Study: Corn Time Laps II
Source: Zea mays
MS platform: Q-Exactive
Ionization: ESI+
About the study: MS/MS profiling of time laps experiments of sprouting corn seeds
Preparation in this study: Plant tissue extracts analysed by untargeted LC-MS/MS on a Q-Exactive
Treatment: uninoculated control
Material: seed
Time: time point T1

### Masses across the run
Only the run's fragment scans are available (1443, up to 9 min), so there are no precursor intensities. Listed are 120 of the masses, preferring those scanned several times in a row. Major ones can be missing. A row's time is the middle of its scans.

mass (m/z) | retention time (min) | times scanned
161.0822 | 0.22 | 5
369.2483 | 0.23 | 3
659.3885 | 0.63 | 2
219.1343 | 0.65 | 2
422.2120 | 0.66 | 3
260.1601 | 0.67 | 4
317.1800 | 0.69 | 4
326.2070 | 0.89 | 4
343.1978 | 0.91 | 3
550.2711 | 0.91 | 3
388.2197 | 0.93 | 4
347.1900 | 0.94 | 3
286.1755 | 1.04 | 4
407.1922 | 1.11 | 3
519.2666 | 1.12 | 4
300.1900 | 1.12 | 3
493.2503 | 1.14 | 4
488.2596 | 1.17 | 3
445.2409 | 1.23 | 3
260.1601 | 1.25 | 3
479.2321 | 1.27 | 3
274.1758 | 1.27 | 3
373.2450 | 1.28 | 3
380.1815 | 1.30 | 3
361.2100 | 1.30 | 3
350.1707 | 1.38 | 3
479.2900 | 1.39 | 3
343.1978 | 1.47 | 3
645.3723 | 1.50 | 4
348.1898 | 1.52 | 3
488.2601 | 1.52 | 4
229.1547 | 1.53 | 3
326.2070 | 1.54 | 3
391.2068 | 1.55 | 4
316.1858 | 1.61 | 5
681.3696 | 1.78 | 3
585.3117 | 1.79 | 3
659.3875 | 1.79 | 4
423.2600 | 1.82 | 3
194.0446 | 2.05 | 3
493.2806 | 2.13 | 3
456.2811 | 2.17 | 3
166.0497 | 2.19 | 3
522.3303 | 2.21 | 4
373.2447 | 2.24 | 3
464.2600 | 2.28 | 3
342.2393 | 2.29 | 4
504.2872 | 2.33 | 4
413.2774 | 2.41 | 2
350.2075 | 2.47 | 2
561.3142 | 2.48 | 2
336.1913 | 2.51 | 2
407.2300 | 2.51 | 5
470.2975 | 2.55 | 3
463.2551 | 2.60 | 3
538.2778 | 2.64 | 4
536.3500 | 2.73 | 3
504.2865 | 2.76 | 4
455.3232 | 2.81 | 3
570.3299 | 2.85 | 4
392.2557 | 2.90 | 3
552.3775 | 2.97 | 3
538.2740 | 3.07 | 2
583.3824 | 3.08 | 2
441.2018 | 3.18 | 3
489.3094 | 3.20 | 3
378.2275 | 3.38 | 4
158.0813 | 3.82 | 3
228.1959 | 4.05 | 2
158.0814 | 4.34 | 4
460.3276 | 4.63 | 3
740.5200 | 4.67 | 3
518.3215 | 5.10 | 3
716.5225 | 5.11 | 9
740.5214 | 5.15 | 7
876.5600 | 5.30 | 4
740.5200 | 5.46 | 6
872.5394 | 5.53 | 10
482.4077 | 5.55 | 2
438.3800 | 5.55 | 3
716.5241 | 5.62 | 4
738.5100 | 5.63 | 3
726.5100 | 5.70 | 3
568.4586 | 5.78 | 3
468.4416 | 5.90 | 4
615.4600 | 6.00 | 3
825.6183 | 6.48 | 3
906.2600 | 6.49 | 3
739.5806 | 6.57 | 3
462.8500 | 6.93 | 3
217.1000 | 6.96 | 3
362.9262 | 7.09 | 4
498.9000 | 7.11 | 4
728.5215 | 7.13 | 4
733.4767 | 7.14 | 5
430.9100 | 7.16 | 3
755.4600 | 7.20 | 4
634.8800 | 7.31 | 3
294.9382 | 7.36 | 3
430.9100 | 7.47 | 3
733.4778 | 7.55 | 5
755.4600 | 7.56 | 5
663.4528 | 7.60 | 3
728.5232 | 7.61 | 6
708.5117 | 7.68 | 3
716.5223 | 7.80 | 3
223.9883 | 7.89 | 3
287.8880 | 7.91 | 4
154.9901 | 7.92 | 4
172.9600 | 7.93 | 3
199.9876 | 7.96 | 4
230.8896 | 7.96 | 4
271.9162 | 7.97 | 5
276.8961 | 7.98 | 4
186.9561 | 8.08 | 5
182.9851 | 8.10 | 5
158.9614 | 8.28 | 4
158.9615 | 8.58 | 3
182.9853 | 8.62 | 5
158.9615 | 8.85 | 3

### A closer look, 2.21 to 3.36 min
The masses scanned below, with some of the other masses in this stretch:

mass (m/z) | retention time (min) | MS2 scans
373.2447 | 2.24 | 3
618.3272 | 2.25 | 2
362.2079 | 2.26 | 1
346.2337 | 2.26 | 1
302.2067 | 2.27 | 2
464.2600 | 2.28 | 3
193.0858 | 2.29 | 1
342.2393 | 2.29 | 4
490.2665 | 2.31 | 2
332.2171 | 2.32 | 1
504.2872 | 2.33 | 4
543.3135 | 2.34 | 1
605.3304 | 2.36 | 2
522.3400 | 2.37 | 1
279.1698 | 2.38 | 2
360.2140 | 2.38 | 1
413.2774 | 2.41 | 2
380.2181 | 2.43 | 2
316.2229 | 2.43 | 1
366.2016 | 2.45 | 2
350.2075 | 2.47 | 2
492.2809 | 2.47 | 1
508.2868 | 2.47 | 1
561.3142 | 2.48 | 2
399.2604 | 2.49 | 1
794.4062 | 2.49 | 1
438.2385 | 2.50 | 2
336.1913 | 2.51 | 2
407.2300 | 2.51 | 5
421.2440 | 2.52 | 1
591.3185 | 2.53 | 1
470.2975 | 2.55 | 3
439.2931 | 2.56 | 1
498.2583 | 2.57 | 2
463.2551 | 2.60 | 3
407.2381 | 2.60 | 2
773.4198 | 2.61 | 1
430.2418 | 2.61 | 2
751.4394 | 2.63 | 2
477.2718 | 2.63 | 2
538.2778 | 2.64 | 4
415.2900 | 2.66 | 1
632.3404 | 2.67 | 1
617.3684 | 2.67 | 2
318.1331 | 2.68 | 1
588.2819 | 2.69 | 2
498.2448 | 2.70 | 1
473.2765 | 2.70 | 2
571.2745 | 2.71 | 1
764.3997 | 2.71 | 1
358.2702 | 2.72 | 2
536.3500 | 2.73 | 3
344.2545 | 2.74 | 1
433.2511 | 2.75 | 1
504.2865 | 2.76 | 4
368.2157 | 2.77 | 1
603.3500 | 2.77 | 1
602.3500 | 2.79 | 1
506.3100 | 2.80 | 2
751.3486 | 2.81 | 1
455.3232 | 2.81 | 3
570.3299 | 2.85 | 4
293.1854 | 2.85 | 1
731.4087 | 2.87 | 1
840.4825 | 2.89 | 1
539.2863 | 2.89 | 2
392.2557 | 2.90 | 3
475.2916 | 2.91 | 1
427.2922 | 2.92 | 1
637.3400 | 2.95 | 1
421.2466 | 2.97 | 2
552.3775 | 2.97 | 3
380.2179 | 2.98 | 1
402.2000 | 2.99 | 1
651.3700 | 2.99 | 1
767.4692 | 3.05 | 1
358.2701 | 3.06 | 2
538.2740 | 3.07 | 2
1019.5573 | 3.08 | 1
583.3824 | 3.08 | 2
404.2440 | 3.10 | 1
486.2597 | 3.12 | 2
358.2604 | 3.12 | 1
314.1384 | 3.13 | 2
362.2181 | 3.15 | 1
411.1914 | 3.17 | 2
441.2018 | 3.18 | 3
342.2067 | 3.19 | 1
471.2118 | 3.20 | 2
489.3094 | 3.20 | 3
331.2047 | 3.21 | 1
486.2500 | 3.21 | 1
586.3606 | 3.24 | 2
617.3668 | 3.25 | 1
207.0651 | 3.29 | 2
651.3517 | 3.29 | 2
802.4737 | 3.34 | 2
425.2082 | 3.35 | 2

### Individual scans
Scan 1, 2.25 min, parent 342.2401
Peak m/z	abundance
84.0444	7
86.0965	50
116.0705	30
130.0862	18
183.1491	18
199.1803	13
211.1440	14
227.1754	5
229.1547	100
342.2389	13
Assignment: Assigned ions: 229.1547 C11H21N2O3+, 130.0862 C6H12NO2+, 116.0705 C5H10NO2+, 86.0965 C5H12N+. C17H32N3O4+; most likely C17H31N3O4 as [M+H]+. No structure assigned. Confidence 0.94. Likely class: Carboxylic acids and derivatives.

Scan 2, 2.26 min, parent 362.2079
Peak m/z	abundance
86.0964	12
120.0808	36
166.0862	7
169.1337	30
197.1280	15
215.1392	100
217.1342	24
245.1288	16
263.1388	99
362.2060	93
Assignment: Fragment formulas: 263.1388 C14H19N2O3+, 215.1392 C10H19N2O3+, 169.1337 C9H17N2O+, 120.0808 C8H10N+. C19H28N3O4+; most likely C19H27N3O4 as [M+H]+. No structure assigned. Confidence 0.98.
Structure candidates for C19H27N3O4 [M+H]+, most likely first: Val-Pro-Phe, CC(C)C(N)C(=O)N1CCCC1C(=O)NC(Cc1ccccc1)C(=O)O: 0.49; Val-Phe-Pro, CC(C)C(N)C(=O)NC(Cc1ccccc1)C(=O)N1CCCC1C(=O)O: 0.04; Phe-Pro-Val, CC(C)C(NC(=O)C1CCCN1C(=O)C(N)Cc1ccccc1)C(=O)O: 0.04; something else: 0.43

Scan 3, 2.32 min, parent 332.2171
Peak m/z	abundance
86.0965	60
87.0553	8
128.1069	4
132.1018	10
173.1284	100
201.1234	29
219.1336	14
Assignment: C15H30N3O5+; most likely C15H29N3O5 as [M+H]+. No structure assigned. Confidence 0.98.
Structure candidates for C15H29N3O5 [M+H]+, most likely first: Ser-Ile-Ile, CCC(C)C(NC(=O)C(NC(=O)C(N)CO)C(C)CC)C(=O)O: 0.16; Ser-Ile-Leu, CCC(C)C(NC(=O)C(N)CO)C(=O)NC(CC(C)C)C(=O)O: 0.10; Ser-Leu-Leu, CC(C)CC(NC(=O)C(CC(C)C)NC(=O)C(N)CO)C(=O)O: 0.04; Ser-Leu-Ile, CCC(C)C(NC(=O)C(CC(C)C)NC(=O)C(N)CO)C(=O)O: 0.04; something else: 0.66

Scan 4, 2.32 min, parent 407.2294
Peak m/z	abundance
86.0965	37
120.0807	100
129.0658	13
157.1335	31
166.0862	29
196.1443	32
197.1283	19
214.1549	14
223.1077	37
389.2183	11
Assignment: Peaks explained: 223.1077 C11H15N2O3+, 196.1443 C10H18N3O+, 120.0807 C8H10N+, 86.0965 C5H12N+. C20H31N4O5+; most likely C20H30N4O5 as [M+H]+. No structure assigned. Confidence 1.00.
Structure candidates for C20H30N4O5 [M+H]+, most likely first: Gln-Leu-Phe, CC(C)CC(NC(=O)C(N)CCC(N)=O)C(=O)NC(Cc1ccccc1)C(=O)O: 0.43; Gln-Ile-Phe, CCC(C)C(NC(=O)C(N)CCC(N)=O)C(=O)NC(Cc1ccccc1)C(=O)O: 0.12; something else: 0.45

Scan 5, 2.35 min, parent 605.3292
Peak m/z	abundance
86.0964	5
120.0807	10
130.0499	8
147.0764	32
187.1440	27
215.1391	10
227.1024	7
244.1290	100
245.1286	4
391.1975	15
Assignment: C29H45N6O8+; most likely C29H44N6O8 as [M+H]+. No structure assigned. Confidence 0.97. Likely class: Polypeptides.

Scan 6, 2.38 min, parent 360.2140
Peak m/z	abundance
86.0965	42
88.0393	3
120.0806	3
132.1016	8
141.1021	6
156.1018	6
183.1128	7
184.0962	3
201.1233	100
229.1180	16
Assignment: Assigned ions: 229.1180 C10H17N2O4+, 201.1233 C9H17N2O3+, 183.1128 C9H15N2O2+, 141.1021 C7H13N2O+, 132.1016 C6H14NO2+, 86.0965 C5H12N+. C16H30N3O6+; most likely C16H29N3O6 as [M+H]+. No structure assigned. Confidence 0.96.
Structure candidates for C16H29N3O6 [M+H]+, most likely first: Ile-Asp-Ile, CCC(C)C(N)C(=O)NC(CC(=O)O)C(=O)NC(C(=O)O)C(C)CC: 0.13; Leu-Asp-Ile, CCC(C)C(NC(=O)C(CC(=O)O)NC(=O)C(N)CC(C)C)C(=O)O: 0.08; Ile-Asp-Leu, CCC(C)C(N)C(=O)NC(CC(=O)O)C(=O)NC(CC(C)C)C(=O)O: 0.06; Leu-Asp-Leu, CC(C)CC(N)C(=O)NC(CC(=O)O)C(=O)NC(CC(C)C)C(=O)O: 0.06; something else: 0.67

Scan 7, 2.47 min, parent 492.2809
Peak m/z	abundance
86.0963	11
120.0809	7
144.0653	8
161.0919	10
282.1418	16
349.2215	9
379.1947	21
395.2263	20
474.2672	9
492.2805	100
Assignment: C22H39N5NaO6+; most likely C22H39N5O6 as [M+Na]+. No structure assigned. Confidence 0.76.

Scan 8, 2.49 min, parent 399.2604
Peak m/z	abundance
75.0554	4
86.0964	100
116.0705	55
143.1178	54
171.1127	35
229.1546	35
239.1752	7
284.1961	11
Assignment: Tentatively Ile-Gly-Leu-Pro, CCC(C)C(N)C(=O)NCC(=O)NC(CC(C)C)C(=O)N1CCCC1C(=O)O or a related isomer (C19H34N4O5, [M+H]+). Confidence 0.52.

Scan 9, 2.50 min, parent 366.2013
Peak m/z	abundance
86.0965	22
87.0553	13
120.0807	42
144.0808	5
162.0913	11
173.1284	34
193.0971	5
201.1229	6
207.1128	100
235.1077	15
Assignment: C18H28N3O5+; most likely C18H27N3O5 as [M+H]+. No structure assigned. This scan alone may not settle the call. Confidence 0.86.
Structure candidates for C18H27N3O5 [M+H]+, most likely first: Ser-Phe-Leu, CC(C)CC(NC(=O)C(Cc1ccccc1)NC(=O)C(N)CO)C(=O)O: 0.16; Ser-Phe-Ile, CCC(C)C(NC(=O)C(Cc1ccccc1)NC(=O)C(N)CO)C(=O)O: 0.11; something else: 0.73

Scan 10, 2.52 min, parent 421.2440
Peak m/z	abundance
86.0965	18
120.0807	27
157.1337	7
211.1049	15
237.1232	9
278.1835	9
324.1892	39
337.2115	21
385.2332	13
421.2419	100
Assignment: Elutes with scan 8, and together they fit one molecule, C19H34N4O5, as [M+H]+ there and [M+Na]+ here. Without that clue: Ion formula C21H33N4O5+; adduct and structure open. Another ion of the same compound would help confirm this. Confidence 0.94.

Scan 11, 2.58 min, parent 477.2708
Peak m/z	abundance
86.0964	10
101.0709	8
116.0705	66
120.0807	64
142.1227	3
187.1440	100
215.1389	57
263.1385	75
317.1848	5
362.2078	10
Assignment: C24H37N4O6+; most likely C24H36N4O6 as [M+H]+. No structure assigned. Confidence 0.99. Likely class: Polypeptides.
Structure candidates for C24H36N4O6 [M+H]+, most likely first: CCC(C)C(NC(=O)C(N)C(C)O)C(=O)NC(Cc1ccccc1)C(=O)N1CCCC1C(=O)O (in silico): 0.19; CC(C)CC(NC(=O)C(N)C(C)O)C(=O)NC(Cc1ccccc1)C(=O)N1CCCC1C(=O)O (in silico): 0.03; something else: 0.78

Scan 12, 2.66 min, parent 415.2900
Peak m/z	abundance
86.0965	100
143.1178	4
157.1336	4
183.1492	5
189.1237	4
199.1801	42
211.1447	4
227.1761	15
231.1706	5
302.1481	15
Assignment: C20H39N4O5+; most likely C20H38N4O5 as [M+H]+. No structure assigned. Confidence 0.96. Likely class: Polypeptides.

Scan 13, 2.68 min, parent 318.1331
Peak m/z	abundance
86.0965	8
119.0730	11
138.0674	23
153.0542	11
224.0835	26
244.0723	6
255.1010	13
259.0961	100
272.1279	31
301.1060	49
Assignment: Fragments: 301.1060 C17H17O5+, 272.1279 C16H18NO3+, 259.0961 C15H15O4+, 255.1010 C16H15O3+, 153.0542 C8H9O3+, 86.0965 C5H12N+. Ion formula C17H20NO5+; adduct and structure open. Confidence 1.00.

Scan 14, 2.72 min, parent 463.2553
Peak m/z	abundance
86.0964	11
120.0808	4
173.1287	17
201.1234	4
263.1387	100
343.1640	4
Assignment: Peaks explained: 263.1387 C14H19N2O3+, 173.1287 C8H17N2O2+. C23H35N4O6+; most likely C23H34N4O6 as [M+H]+. No structure assigned. Confidence 0.99.
Structure candidates for C23H34N4O6 [M+H]+, most likely first: CCC(C)C(NC(=O)C(N)CO)C(=O)N1CCCC1C(=O)NC(Cc1ccccc1)C(=O)O (in silico): 0.09; CC(C)CC(NC(=O)C(N)CO)C(=O)N1CCCC1C(=O)NC(Cc1ccccc1)C(=O)O (in silico): 0.05; something else: 0.86

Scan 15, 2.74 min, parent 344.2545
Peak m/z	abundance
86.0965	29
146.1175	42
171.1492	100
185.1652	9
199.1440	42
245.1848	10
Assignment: C17H34N3O4+; most likely C17H33N3O4 as [M+H]+. No structure assigned. Confidence 0.99. Likely class: Polypeptides.

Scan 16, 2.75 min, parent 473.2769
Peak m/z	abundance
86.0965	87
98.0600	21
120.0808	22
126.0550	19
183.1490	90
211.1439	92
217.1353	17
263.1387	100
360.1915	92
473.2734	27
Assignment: C25H37N4O5+; most likely C25H36N4O5 as [M+H]+. No structure assigned. Confidence 1.00. Likely class: Polypeptides.
Structure candidates for C25H36N4O5 [M+H]+, most likely first: CCC(C)C(N)C(=O)N1CCCC1C(=O)N1CCCC1C(=O)NC(Cc1ccccc1)C(=O)O (in silico): 0.10; CC(C)CC(N)C(=O)N1CCCC1C(=O)N1CCCC1C(=O)NC(Cc1ccccc1)C(=O)O (in silico): 0.08; something else: 0.82

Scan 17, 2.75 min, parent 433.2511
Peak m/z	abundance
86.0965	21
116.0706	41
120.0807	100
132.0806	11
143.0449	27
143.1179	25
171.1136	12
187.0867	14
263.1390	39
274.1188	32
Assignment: Candidate ion formulas, none certain: C24H37N2O3S+, score 0.15. Small ions: 143.0449 C5H7N2O3+, 132.0806 C9H10N+, 120.0807 C8H10N+, 116.0706 C5H10NO2+, 86.0965 C5H12N+. Commonly read as 120.0807 (phenylalanine immonium), 86.0965 (leucine or isoleucine immonium), though other structures fit.

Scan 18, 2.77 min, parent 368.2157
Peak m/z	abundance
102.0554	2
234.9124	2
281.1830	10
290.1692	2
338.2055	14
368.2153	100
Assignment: Ion formula C16H31N3NaO5+; adduct and structure open. Confidence 0.91.

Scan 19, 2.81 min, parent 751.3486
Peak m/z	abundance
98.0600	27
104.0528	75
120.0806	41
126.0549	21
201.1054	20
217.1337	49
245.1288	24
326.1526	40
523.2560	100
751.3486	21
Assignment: C38H51N6O8S+; most likely C38H50N6O8S as [M+H]+. No structure assigned. Confidence 0.98. Likely class: Polypeptides.
Structure candidates for C38H50N6O8S [M+H]+, most likely first: CSCCC(N)C(=O)N1CCCC1C(=O)N1CCCC1C(=O)N1CCCC1C(=O)NC(Cc1ccccc1)C(=O)NC(Cc1ccc(O)cc1)C(=O)O (in silico): 0.20; something else: 0.80

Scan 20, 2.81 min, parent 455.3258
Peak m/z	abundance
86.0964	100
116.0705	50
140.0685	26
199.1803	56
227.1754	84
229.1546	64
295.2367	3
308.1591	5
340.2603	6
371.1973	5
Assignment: C23H43N4O5+; most likely C23H42N4O5 as [M+H]+. No structure assigned. Confidence 0.96. Likely class: Polypeptides.

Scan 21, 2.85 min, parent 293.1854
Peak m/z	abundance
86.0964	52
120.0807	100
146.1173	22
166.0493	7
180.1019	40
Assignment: C16H25N2O3+; most likely C16H24N2O3 as [M+H]+. No structure assigned. Confidence 0.98. Likely class: Carboxylic acids and derivatives.
Structure candidates for C16H24N2O3 [M+H]+, most likely first: COC(=O)C(CC(C)C)NC(=O)C(N)Cc1ccccc1: 0.46; COC(=O)C(Cc1ccccc1)NC(=O)C(N)CC(C)C: 0.07; CCC(C)C(NC(=O)C(N)Cc1ccccc1)C(=O)OC (in silico): 0.03; something else: 0.44

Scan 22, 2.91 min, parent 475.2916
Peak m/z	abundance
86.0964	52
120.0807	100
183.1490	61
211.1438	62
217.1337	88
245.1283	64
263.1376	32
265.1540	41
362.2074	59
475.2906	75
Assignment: C25H39N4O5+; most likely C25H38N4O5 as [M+H]+. No structure assigned. Confidence 1.00. Likely class: Polypeptides.
Structure candidates for C25H38N4O5 [M+H]+, most likely first: CC(C)CC(N)C(=O)N1CCCC1C(=O)NC(Cc1ccccc1)C(=O)NC(C(=O)O)C(C)C (in silico): 0.09; CCC(C)C(N)C(=O)N1CCCC1C(=O)NC(Cc1ccccc1)C(=O)NC(C(=O)O)C(C)C (in silico): 0.07; something else: 0.84

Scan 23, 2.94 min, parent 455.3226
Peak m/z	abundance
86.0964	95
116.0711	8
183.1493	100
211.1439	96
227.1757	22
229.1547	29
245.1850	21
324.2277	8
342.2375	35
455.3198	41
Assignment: Fragment formulas: 211.1439 C11H19N2O2+, 183.1493 C10H19N2O+, 86.0964 C5H12N+. C23H43N4O5+; most likely C23H42N4O5 as [M+H]+. No structure assigned. Confidence 0.98.
Structure candidates for C23H42N4O5 [M+H]+, most likely first: CC(C)CC(N)C(=O)N1CCCC1C(=O)NC(CC(C)C)C(=O)NC(CC(C)C)C(=O)O: 0.09; CCC(C)C(N)C(=O)N1CCCC1C(=O)NC(C(=O)NC(C(=O)O)C(C)CC)C(C)CC (in silico): 0.04; something else: 0.87

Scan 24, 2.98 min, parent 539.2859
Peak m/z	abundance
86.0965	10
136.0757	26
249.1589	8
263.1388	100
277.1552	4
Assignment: Ion formula C29H39N4O6+; adduct and structure open. Confidence 0.99.

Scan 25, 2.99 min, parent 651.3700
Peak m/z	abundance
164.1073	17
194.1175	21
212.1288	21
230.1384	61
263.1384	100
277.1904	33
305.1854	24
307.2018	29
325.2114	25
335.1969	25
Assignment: Candidate ion formulas, none certain: C30H55N2O13+, score 0.15. Small ions: 164.1073 C10H14NO+.

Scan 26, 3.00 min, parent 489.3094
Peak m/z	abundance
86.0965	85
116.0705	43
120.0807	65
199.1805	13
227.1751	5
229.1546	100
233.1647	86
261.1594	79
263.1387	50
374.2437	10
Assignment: Assigned product ions: 261.1594 C15H21N2O2+, 233.1647 C14H21N2O+, 229.1546 C11H21N2O3+, 86.0965 C5H12N+. C26H41N4O5+; most likely C26H40N4O5 as [M+H]+. No structure assigned. Confidence 0.97. Likely class: Polypeptides.
Structure candidates for C26H40N4O5 [M+H]+, most likely first: CCC(C)C(N)C(=O)NC(Cc1ccccc1)C(=O)NC(C(=O)N1CCCC1C(=O)O)C(C)CC (in silico): 0.09; CCC(C)C(N)C(=O)NC(Cc1ccccc1)C(=O)NC(CC(C)C)C(=O)N1CCCC1C(=O)O (in silico): 0.03; CCC(C)C(NC(=O)C(Cc1ccccc1)NC(=O)C(N)CC(C)C)C(=O)N1CCCC1C(=O)O (in silico): 0.03; something else: 0.85

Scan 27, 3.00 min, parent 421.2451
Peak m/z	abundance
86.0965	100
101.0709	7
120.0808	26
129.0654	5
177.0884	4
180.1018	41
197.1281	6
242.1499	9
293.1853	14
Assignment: Assigned ions: 180.1018 C10H14NO2+, 120.0808 C8H10N+, 86.0965 C5H12N+. C21H33N4O5+; most likely C21H32N4O5 as [M+H]+. No structure assigned. Confidence 1.00. Likely class: Polypeptides.

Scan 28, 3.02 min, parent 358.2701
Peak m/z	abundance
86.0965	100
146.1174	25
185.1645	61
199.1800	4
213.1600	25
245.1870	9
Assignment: C18H36N3O4+; most likely C18H35N3O4 as [M+H]+. No structure assigned. Confidence 0.97. Likely class: Polypeptides.

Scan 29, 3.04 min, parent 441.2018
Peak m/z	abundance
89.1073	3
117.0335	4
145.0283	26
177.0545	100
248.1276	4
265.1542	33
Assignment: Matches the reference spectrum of Diferuloyl putrescine. Formula C24H28N2O6, ion [M+H]+, structure Oc1ccc(C=CC(=O)NCCCCNC(=O)C=Cc2ccc(O)c(OC)c2)cc1OC. Compound class: Phenols.

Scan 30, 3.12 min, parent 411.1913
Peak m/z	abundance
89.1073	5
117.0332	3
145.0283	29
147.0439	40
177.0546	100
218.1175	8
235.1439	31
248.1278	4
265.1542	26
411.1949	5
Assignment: Ion formula C23H27N2O5+; adduct and structure open. Confidence 1.00. Likely class: Cinnamic acids and derivatives.

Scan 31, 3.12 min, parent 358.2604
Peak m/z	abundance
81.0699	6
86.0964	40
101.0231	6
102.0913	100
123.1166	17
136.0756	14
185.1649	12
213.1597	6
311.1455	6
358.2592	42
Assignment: Ion formula C19H36NO5+; adduct and structure open. Confidence 0.90.

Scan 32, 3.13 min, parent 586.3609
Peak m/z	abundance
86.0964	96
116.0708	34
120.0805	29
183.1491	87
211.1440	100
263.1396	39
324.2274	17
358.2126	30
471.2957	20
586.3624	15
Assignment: C31H48N5O6+; most likely C31H47N5O6 as [M+H]+. No structure assigned. Confidence 0.98. Likely class: Polypeptides.

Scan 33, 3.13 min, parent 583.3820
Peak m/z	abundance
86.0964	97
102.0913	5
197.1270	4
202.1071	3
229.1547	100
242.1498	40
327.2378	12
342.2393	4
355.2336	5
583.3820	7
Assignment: C28H51N6O7+; most likely C28H50N6O7 as [M+H]+. No structure assigned. Confidence 0.99. Likely class: Polypeptides.

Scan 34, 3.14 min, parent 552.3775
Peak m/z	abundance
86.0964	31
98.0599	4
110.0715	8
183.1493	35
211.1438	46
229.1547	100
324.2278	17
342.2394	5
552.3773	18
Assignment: C28H50N5O6+; most likely C28H49N5O6 as [M+H]+. No structure assigned. Confidence 1.00. Likely class: Carboxylic acids and derivatives.
Structure candidates for C28H49N5O6 [M+H]+, most likely first: CC(C)CC(N)C(=O)N1CCCC1C(=O)NC(CC(C)C)C(=O)N1CCCC1C(=O)NC(CC(C)C)C(=O)O: 0.33; CCC(C)C(N)C(=O)N1CCCC1C(=O)NC(C(=O)N1CCCC1C(=O)NC(C(=O)O)C(C)CC)C(C)CC (in silico): 0.10; something else: 0.57

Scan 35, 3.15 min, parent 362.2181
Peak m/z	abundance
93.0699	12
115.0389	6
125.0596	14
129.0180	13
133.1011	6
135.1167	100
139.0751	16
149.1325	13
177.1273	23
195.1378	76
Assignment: Level 3: related to the [M+NH4]+ ion of 2-[2-[(Z)-pent-2-enyl]-3-[3,4,5-trihydroxy-6-(hydroxymethyl)oxan-2-yl]oxycyclopentyl]acetic acid, CCC=CCC1C(CC(=O)O)CCC1OC1OC(CO)C(O)C(O)C1O, with -CH2O (-30.0106 Da). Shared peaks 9, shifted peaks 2. That gives C17H28O7 ([M+NH4]+). The formula is firmer than the structure.

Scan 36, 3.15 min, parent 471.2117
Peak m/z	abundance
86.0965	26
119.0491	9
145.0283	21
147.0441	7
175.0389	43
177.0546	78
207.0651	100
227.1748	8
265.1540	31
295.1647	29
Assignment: C25H31N2O7+; most likely C25H30N2O7 as [M+H]+. No structure assigned. Confidence 1.00.
Structure candidates for C25H30N2O7 [M+H]+, most likely first: COc1cc(C=CC(=O)NCCCCNC(=O)C=Cc2cc(OC)c(O)c(OC)c2)ccc1O (in silico): 0.16; COc1cc(C=CC(=O)N(CCCCN)C(=O)C=Cc2cc(OC)c(O)c(OC)c2)ccc1O (in silico): 0.03; something else: 0.81

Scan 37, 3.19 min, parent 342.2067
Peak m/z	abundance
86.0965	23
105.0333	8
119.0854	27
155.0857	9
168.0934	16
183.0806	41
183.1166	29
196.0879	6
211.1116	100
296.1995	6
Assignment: Tentative composition C21H28NO3+. Confidence 0.67.

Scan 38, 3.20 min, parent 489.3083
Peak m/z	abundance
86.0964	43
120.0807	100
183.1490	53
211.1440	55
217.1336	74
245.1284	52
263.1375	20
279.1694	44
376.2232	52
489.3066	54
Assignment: C26H41N4O5+; most likely C26H40N4O5 as [M+H]+. No structure assigned. Confidence 0.99.

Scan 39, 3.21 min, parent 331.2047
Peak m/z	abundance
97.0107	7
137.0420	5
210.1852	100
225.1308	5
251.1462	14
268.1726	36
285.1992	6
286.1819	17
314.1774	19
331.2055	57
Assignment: Ion formula C16H31N2O3S+; adduct and structure open. Confidence 0.96.

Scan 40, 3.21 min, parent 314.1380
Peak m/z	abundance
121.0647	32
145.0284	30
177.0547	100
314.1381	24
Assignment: Ion formula C18H20NO4+; adduct and structure open. Confidence 1.00. Likely class: Phenols.

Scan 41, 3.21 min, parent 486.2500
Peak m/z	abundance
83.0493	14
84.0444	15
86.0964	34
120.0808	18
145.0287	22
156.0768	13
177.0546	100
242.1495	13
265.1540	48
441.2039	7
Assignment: Small ions: 120.0808 C8H10N+, 86.0964 C5H12N+, 84.0444 C4H6NO+, 83.0493 C5H7O+. Commonly read as 120.0808 (phenylalanine immonium), 86.0964 (leucine or isoleucine immonium), though other structures fit.

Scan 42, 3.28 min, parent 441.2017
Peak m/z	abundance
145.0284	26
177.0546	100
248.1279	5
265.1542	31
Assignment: Level 2: Diferuloyl putrescine | C24H28N2O6 | [M+H]+ | COc1cc(C=CC(=O)NCCCCNC(=O)C=Cc2ccc(O)c(OC)c2)ccc1O. Compound class: Benzenoids / Phenols.

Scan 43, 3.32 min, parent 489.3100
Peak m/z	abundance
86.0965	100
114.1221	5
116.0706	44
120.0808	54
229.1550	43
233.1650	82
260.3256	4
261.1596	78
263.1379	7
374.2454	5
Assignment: C26H41N4O5+; most likely C26H40N4O5 as [M+H]+. No structure assigned. Confidence 0.98. Likely class: Polypeptides.
Structure candidates for C26H40N4O5 [M+H]+, most likely first: CCC(C)C(N)C(=O)NC(Cc1ccccc1)C(=O)NC(C(=O)N1CCCC1C(=O)O)C(C)CC (in silico): 0.09; CCC(C)C(N)C(=O)NC(Cc1ccccc1)C(=O)NC(CC(C)C)C(=O)N1CCCC1C(=O)O (in silico): 0.03; CCC(C)C(NC(=O)C(Cc1ccccc1)NC(=O)C(N)CC(C)C)C(=O)N1CCCC1C(=O)O (in silico): 0.03; something else: 0.85

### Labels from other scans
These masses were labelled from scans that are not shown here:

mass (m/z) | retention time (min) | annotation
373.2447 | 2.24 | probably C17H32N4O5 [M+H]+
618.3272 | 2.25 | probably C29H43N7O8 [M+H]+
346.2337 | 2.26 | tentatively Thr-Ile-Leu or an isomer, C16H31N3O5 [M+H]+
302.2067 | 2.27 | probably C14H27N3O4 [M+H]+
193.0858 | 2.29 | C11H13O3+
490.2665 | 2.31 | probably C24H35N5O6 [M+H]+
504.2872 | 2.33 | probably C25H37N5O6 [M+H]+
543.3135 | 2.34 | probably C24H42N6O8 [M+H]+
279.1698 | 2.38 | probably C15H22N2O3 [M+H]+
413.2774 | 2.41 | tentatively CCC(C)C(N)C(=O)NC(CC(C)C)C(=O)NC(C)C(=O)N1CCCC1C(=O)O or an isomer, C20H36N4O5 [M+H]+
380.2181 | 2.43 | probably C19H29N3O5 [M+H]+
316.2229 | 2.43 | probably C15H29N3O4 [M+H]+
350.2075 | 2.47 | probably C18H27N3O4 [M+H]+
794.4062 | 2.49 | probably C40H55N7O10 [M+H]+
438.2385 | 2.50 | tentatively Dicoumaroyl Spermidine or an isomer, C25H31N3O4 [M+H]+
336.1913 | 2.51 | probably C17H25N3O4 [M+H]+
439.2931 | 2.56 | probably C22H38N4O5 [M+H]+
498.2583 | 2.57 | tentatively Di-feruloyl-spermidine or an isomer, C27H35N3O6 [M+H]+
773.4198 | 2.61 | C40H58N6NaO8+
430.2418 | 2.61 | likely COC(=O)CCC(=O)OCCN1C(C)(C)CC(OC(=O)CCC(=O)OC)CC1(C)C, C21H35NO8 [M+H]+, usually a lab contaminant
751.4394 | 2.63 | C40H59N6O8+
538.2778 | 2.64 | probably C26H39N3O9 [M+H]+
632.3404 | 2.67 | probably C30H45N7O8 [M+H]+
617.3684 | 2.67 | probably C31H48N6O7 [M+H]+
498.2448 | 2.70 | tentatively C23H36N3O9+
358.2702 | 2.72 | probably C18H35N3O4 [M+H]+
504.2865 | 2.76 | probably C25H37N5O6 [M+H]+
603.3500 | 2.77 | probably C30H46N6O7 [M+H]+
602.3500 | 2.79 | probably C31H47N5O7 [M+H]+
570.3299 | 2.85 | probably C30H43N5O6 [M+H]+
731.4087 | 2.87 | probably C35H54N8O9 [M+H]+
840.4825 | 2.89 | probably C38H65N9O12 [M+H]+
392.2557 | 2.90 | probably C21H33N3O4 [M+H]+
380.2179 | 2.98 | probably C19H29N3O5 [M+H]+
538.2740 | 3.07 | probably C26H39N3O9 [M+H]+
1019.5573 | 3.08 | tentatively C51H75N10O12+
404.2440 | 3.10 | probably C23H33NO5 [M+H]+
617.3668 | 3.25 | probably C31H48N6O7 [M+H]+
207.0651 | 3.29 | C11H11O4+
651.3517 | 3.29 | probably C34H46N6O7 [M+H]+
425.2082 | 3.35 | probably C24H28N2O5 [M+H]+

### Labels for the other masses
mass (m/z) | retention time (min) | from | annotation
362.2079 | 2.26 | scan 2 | probably C19H27N3O4 [M+H]+
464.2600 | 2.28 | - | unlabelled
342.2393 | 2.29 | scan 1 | probably C17H31N3O4 [M+H]+
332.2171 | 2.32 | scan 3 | probably C15H29N3O5 [M+H]+
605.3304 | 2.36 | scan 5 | probably C29H44N6O8 [M+H]+
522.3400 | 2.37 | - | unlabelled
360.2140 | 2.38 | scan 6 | probably C16H29N3O6 [M+H]+
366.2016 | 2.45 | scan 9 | probably C18H27N3O5 [M+H]+
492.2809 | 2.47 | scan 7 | probably C22H39N5O6 [M+Na]+
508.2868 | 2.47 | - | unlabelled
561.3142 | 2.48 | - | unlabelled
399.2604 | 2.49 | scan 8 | tentatively Ile-Gly-Leu-Pro or an isomer, C19H34N4O5 [M+H]+
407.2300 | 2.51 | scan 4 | probably C20H30N4O5 [M+H]+
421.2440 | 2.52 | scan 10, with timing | probably C21H33N4O5+, though it may just be [M+Na]+ of the molecule that gives 399.2604 (tentatively Ile-Gly-Leu-Pro or an isomer)
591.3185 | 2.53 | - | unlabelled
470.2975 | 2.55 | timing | probably [M+H]+ of the molecule that gives 492.2809 (C22H39N5O6)
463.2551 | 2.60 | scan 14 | probably C23H34N4O6 [M+H]+
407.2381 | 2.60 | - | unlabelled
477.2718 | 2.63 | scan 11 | probably C24H36N4O6 [M+H]+
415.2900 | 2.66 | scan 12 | probably C20H38N4O5 [M+H]+
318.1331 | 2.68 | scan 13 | C17H20NO5+
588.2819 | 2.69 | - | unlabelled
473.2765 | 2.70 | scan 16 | probably C25H36N4O5 [M+H]+
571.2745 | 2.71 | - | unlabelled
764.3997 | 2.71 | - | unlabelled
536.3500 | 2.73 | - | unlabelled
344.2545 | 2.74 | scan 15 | probably C17H33N3O4 [M+H]+
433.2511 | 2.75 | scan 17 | unlabelled
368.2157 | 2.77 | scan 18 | C16H31N3NaO5+
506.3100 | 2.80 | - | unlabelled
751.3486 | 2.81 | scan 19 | probably C38H50N6O8S [M+H]+
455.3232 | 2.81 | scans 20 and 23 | probably C23H42N4O5 [M+H]+
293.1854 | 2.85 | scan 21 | probably C16H24N2O3 [M+H]+
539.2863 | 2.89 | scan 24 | C29H39N4O6+
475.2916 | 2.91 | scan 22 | probably C25H38N4O5 [M+H]+
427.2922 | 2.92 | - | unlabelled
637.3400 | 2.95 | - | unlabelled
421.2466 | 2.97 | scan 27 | probably C21H32N4O5 [M+H]+
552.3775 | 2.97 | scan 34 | probably C28H49N5O6 [M+H]+
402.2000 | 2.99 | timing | probably [M+Na]+ of the molecule that gives 380.2179 (C19H29N3O5)
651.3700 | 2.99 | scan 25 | unlabelled
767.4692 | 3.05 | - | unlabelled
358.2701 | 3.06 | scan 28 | probably C18H35N3O4 [M+H]+
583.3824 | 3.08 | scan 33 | probably C28H50N6O7 [M+H]+
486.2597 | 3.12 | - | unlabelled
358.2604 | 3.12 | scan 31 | C19H36NO5+
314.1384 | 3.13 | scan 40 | C18H20NO4+
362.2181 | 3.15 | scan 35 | probably C17H28O7 [M+NH4]+
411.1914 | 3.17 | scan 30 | C23H27N2O5+
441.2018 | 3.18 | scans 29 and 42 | putatively Diferuloyl putrescine, C24H28N2O6 [M+H]+
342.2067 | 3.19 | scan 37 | tentatively C21H28NO3+
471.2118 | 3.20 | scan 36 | probably C25H30N2O7 [M+H]+
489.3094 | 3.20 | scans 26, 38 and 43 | probably C26H40N4O5 [M+H]+
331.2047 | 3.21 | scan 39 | C16H31N2O3S+
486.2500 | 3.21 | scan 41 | unlabelled
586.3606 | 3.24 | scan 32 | probably C31H47N5O6 [M+H]+
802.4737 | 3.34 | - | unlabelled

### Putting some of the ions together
- At 2.47 min, 2 masses probably come from one molecule, C22H39N5O6: 492.2809 [M+Na]+ and 470.2975 [M+H]+.
- At 2.98 min, 2 masses probably come from one molecule, C19H29N3O5: 380.2179 [M+H]+ and 402.2000 [M+Na]+.